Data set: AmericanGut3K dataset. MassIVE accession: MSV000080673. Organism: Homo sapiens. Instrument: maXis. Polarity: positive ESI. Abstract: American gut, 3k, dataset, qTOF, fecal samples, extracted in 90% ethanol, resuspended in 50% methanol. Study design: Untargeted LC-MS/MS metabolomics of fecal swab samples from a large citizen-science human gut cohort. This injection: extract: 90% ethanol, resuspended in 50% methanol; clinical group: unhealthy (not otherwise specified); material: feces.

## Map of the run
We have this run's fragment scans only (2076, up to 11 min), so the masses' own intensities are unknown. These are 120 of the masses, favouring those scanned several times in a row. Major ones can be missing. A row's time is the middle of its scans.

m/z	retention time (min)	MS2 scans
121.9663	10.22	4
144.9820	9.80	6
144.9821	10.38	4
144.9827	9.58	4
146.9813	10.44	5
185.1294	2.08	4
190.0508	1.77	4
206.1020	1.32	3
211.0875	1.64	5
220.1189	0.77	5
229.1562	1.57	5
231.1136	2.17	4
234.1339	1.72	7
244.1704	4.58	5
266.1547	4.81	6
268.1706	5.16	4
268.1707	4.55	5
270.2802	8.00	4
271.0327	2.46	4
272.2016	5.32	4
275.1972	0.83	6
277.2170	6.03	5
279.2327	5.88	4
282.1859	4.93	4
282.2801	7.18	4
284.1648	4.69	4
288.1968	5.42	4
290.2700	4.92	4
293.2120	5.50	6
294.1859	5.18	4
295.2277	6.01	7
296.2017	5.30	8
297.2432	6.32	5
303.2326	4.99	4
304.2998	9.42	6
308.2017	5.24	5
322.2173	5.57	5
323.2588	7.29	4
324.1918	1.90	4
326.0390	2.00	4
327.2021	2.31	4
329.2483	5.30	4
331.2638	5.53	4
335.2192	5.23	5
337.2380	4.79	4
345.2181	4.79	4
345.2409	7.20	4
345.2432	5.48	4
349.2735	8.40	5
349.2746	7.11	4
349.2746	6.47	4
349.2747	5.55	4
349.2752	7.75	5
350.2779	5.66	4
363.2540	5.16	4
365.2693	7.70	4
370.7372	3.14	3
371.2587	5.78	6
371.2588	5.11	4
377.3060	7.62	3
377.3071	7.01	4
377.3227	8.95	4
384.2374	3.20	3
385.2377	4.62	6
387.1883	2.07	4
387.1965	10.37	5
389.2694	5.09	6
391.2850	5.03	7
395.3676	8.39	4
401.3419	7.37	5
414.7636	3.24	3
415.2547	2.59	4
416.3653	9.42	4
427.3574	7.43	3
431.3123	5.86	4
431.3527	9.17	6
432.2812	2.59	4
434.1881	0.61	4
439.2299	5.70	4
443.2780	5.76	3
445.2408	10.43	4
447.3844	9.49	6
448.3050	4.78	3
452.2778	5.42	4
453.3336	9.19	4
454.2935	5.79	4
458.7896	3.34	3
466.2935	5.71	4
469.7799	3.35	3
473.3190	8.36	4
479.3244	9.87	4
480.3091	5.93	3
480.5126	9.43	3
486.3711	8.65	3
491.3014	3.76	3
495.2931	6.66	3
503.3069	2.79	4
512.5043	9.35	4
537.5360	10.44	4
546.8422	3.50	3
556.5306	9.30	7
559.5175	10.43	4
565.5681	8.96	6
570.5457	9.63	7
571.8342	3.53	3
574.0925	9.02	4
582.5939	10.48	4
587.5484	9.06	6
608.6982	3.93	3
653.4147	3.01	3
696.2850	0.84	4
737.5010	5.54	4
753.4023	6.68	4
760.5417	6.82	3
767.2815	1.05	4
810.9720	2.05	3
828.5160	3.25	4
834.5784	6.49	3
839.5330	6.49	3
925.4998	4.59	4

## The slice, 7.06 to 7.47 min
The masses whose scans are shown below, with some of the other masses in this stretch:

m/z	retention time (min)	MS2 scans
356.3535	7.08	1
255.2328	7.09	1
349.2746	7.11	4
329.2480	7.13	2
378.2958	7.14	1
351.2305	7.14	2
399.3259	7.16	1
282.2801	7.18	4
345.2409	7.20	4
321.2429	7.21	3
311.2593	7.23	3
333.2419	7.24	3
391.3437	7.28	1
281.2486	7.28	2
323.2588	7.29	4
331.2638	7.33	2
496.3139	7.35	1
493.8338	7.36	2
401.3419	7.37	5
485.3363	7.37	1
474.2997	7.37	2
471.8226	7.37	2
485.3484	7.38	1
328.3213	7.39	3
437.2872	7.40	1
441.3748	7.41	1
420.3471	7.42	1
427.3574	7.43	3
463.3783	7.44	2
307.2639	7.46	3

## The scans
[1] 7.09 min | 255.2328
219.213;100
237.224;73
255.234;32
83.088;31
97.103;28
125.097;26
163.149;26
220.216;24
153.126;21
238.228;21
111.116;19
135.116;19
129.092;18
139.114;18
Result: Composition C16H31O2+; not identified further. This scan alone may not settle the call.

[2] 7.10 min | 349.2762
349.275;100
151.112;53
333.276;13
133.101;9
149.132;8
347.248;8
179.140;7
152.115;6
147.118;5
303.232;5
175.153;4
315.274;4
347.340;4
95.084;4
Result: Small ions: 149.132 C11H17+, 147.118 C11H15+.

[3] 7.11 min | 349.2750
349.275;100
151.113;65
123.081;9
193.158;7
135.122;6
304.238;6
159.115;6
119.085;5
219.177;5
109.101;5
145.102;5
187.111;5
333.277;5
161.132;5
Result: Tentative composition C22H37O3+. Estimated probability 0.57.
Fragment ions:
- 109.101 C8H13+
- 119.085 C9H11+
- 123.081 C8H11O+
- 145.102 C11H13+
- 151.113 C10H15O+ loss of C12H22O2
- 161.132 C12H17+ loss of C10H20O3
- 349.275 precursor
Possible structures for C22H36O3 [M+H]+ (probability):
- COCC1CC2(C)C(CCC3C2CCC2(C)C3CCC2(C)O)CC1=O 14%
- C=CCCC=C(C)CC(C)C=CC=CCC1CC(O)C(C)C(C)(O)O1 5%
- CC(C=CC1COC(C)(C)OC1(C)C)C1CCC2C(=O)CCCC21C 3%
- not listed 78%

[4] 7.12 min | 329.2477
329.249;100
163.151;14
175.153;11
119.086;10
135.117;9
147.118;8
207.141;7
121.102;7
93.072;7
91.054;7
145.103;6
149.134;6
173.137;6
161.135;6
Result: Composition C22H33O2+; not identified further.

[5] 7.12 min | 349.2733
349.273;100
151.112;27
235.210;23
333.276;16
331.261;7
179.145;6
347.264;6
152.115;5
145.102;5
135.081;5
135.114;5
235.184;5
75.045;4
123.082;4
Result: Composition C22H37O3+; not identified further.

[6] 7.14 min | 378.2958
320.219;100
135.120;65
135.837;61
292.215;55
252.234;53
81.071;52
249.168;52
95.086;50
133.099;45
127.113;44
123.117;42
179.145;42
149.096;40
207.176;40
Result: Tentative composition C21H41NNaO3+. Another ion of the same compound would help confirm this.

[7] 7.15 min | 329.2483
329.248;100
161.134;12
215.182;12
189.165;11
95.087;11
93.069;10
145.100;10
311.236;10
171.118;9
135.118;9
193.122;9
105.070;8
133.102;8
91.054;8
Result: Composition C22H33O2+; not identified further.

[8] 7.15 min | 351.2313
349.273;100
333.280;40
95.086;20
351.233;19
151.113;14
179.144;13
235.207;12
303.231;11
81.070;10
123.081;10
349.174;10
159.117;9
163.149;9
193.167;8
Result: Tentative composition C22H32NaO2+. Another ion of the same compound would help confirm this.

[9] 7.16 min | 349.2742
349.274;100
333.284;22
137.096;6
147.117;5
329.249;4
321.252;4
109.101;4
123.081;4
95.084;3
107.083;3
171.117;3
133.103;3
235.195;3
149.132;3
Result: Composition C22H37O3+; not identified further. This scan alone may not settle the call.

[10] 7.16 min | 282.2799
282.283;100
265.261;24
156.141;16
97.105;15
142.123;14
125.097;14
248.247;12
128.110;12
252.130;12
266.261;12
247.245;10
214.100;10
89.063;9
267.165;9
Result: Neutral losses: H2O + NH3 to 247.245.

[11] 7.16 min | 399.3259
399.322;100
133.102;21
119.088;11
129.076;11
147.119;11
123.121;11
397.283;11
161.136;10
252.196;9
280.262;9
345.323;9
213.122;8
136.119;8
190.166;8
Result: Not annotated.

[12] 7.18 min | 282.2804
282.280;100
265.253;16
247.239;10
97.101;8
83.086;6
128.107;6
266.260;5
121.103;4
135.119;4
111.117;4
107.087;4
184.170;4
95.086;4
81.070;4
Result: Probably FA 18:1 amide, C18H35NO, as [M+H]+. Estimated probability 0.77.
Fragment ions:
- 81.070 C6H9+
- 83.086 C6H11+ loss of C12H25NO
- 95.086 C7H11+ loss of C11H25NO
- 97.101 C7H13+ loss of C11H23NO
- 111.117 C8H15+ loss of C10H21NO
- 121.103 C9H13+
- 128.107 C7H14NO+ loss of C11H22
- 184.170 C11H22NO+ loss of C7H14
- 265.253 C18H33O+ loss of NH3
- 282.280 precursor

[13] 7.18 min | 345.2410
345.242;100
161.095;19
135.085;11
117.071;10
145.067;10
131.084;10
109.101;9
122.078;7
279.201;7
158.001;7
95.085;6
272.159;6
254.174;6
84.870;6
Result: Composition C20H34NaO3+; not identified further. Another ion of the same compound would help confirm this.

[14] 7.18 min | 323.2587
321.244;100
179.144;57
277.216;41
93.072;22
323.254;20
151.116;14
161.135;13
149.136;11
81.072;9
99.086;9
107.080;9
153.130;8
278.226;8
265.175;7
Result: C20H35O3+; most likely C20H34O3 as [M+H]+. No structure assigned.

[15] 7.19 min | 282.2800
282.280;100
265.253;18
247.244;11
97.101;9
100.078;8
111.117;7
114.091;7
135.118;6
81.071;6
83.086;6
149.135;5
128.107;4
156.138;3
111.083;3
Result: Tentatively the lipid FA 18:1 amide (C18H35NO, [M+H]+). Estimated probability 0.51.
Fragment ions:
- 81.071 C6H9+
- 83.086 C6H11+ loss of C12H25NO
- 97.101 C7H13+ loss of C11H23NO
- 111.117 C8H15+ loss of C10H21NO
- 114.091 C6H12NO+ loss of C12H24
- 128.107 C7H14NO+ loss of C11H22
- 135.118 C10H15+
- 247.244 C18H31+ loss of H2O + NH3
- 265.253 C18H33O+ loss of NH3
- 282.280 precursor

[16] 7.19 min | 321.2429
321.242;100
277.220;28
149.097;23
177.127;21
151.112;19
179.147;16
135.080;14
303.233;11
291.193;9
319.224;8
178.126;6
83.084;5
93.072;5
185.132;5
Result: C20H33O3+; most likely C20H32O3 as [M+H]+. No structure assigned.

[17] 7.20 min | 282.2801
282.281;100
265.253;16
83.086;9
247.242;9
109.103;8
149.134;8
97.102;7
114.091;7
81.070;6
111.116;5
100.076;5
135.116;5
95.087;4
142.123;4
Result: Tentatively the lipid FA 18:1 amide (C18H35NO, [M+H]+). Estimated probability 0.55.
Fragment ions:
- 81.070 C6H9+
- 83.086 C6H11+ loss of C12H25NO
- 95.087 C7H11+ loss of C11H25NO
- 97.102 C7H13+ loss of C11H23NO
- 100.076 C5H10NO+ loss of C13H26
- 114.091 C6H12NO+ loss of C12H24
- 142.123 C8H16NO+ loss of C10H20
- 247.242 C18H31+ loss of H2O + NH3
- 265.253 C18H33O+ loss of NH3
- 282.281 precursor

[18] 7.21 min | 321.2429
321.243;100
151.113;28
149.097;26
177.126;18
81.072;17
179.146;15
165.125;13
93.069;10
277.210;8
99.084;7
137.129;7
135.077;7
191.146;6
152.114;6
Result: Composition C20H33O3+; not identified further.

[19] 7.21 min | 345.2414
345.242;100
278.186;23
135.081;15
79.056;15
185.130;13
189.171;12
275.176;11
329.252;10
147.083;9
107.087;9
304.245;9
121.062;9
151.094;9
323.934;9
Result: Tentative composition C22H33O3+.

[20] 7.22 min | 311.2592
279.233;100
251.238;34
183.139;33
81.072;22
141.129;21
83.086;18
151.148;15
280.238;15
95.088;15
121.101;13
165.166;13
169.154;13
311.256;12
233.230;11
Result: Composition C19H35O3+; not identified further. Estimated probability 0.91.
Fragment ions:
- 83.086 C6H11+
- 121.101 C9H13+ loss of C10H22O3
- 141.129 C9H17O+ loss of C10H18O2
- 151.148 C11H19+ loss of C8H16O3
- 183.139 C11H19O2+ loss of C8H16O
- 251.238 C17H31O+ loss of C2H4O2
- 279.233 C18H31O2+ loss of CH4O
- 311.256 precursor

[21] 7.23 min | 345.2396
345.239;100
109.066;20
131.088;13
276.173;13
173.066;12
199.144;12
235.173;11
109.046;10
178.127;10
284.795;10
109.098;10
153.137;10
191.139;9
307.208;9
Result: Composition C20H34NaO3+; not identified further. Another ion of the same compound would help confirm this.

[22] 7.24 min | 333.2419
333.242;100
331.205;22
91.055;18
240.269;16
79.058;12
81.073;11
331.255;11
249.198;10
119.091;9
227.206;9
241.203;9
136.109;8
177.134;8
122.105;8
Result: Tentative composition C19H34NaO3+. Another ion of the same compound would help confirm this.

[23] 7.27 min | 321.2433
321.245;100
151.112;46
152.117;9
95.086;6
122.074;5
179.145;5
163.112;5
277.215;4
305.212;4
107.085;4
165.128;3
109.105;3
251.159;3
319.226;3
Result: Composition C20H33O3+; not identified further. Estimated probability 0.91.
Fragment ions:
- 95.086 C7H11+
- 107.085 C8H11+
- 122.074 C8H10O+•
- 151.112 C10H15O+ loss of C10H18O2
- 163.112 C11H15O+ loss of C9H18O2
- 165.128 C11H17O+ loss of C9H16O2
- 305.212 C19H29O3+ loss of CH4
- 321.245 precursor

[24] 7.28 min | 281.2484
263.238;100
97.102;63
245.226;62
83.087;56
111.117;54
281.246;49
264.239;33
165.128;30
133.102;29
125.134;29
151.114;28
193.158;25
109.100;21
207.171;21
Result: C18H33O2+; most likely C18H32O2 as [M+H]+. No structure assigned. Estimated probability 0.82.
Fragment ions:
- 83.087 C6H11+ loss of C12H22O2
- 97.102 C7H13+ loss of C11H20O2
- 111.117 C8H15+ loss of C10H18O2
- 165.128 C11H17O+ loss of C7H16O
- 245.226 C18H29+ loss of 2 H2O
- 263.238 C18H31O+ loss of H2O
- 281.246 precursor

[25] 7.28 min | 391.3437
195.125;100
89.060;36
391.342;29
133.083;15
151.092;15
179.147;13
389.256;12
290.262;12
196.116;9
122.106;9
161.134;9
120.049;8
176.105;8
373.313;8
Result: Tentative composition C22H47O5+. This scan alone may not settle the call. Some main peaks are unassigned, so the spectrum may be mixed.

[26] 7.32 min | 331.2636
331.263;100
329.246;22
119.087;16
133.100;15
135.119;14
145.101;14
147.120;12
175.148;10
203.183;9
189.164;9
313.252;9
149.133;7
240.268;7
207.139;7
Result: Composition C22H35O2+; not identified further. This scan alone may not settle the call.

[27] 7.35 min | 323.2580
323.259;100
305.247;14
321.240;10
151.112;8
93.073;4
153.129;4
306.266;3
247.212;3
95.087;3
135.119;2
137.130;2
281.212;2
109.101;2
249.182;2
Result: Composition C20H35O3+; not identified further.

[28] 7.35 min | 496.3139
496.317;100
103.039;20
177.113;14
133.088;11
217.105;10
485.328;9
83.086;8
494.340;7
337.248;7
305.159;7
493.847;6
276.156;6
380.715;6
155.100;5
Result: Small ions: 103.039 C4H7O3+, 83.086 C6H11+.

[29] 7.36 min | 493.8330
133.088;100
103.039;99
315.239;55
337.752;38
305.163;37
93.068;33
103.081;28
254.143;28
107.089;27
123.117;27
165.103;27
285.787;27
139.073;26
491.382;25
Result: Small ions: 123.117 C9H15+, 103.039 C4H7O3+.

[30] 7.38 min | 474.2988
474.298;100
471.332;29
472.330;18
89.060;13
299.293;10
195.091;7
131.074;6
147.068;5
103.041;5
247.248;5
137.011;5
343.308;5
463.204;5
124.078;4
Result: Tentative composition C29H41NNaO3+. Another ion of the same compound would help confirm this.

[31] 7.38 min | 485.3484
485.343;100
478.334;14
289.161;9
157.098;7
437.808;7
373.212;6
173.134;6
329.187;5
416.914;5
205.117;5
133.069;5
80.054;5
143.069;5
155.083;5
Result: Small ions: 173.134 C13H17+.

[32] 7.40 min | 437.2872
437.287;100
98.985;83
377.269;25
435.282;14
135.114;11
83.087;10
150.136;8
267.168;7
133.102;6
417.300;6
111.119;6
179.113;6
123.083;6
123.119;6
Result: C23H42NaO6+; most likely C23H42O6 as [M+Na]+. No structure assigned. This scan alone may not settle the call. Estimated probability 0.91.
Fragment ions:
- 83.087 C6H11+
- 377.269 C21H38NaO4+ loss of C2H4O2
- 437.287 precursor
Possible structures for C23H42O6 [M+Na]+ (probability):
- CCCCCCCCCCCCCCC(OC(C)=O)C(COC(C)=O)OC(C)=O (in silico) 6%
- methyl 9,10-diacetyloxyoctadecanoate, CCCCCCCCC(OC(C)=O)C(CCCCCCCC(=O)OC)OC(C)=O 4%
- not listed 90%

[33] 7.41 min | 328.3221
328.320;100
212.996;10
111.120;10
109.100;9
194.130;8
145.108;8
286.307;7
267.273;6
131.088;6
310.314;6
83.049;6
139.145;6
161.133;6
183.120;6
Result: Composition C20H42NO2+; not identified further. This scan alone may not settle the call.

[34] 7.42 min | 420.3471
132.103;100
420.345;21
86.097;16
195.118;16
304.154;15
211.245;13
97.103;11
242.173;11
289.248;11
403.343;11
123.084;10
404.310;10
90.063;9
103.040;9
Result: C26H46NO3+; most likely C26H45NO3 as [M+H]+. No structure assigned. This scan alone may not settle the call. Estimated probability 0.74.
Fragment ions:
- 86.097 C5H12N+
- 103.040 C4H7O3+
- 132.103 C6H14NO2+
- 195.118 C15H15+
- 420.345 precursor

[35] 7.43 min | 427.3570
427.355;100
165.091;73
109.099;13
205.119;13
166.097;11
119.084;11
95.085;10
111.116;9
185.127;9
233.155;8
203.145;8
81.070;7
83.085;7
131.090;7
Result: Small ions: 81.070 C6H9+.

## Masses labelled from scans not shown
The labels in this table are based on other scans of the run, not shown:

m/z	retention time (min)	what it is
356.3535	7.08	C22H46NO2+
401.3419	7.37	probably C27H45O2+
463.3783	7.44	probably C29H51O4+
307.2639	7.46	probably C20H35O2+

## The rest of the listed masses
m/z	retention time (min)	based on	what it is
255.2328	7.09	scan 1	probably C16H31O2+
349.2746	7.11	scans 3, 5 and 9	tentatively C22H37O3+
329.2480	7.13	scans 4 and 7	probably C22H33O2+
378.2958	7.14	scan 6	tentatively C21H41NNaO3+
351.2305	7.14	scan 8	tentatively C22H32NaO2+
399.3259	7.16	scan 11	unknown
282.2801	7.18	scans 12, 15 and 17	likely FA 18:1 amide, C18H35NO [M+H]+, usually a lab contaminant
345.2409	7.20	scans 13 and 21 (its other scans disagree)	probably C20H34NaO3+
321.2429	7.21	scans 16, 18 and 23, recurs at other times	probably C20H32O3 [M+H]+ (perhaps background, or a peak's tail)
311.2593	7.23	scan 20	C19H35O3+
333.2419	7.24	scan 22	tentatively C19H34NaO3+
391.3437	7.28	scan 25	tentatively C22H47O5+ (the spectrum may be mixed)
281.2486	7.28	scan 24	probably C18H32O2 [M+H]+
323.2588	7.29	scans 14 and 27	probably C20H34O3 [M+H]+
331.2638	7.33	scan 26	probably C22H35O2+
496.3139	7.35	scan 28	unknown
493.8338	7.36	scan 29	unknown
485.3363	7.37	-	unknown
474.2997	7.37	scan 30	tentatively C29H41NNaO3+
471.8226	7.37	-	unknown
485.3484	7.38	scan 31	unknown
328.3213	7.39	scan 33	probably C20H42NO2+
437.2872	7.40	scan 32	probably C23H42O6 [M+Na]+
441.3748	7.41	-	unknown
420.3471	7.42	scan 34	probably C26H45NO3 [M+H]+
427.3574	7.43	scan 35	unknown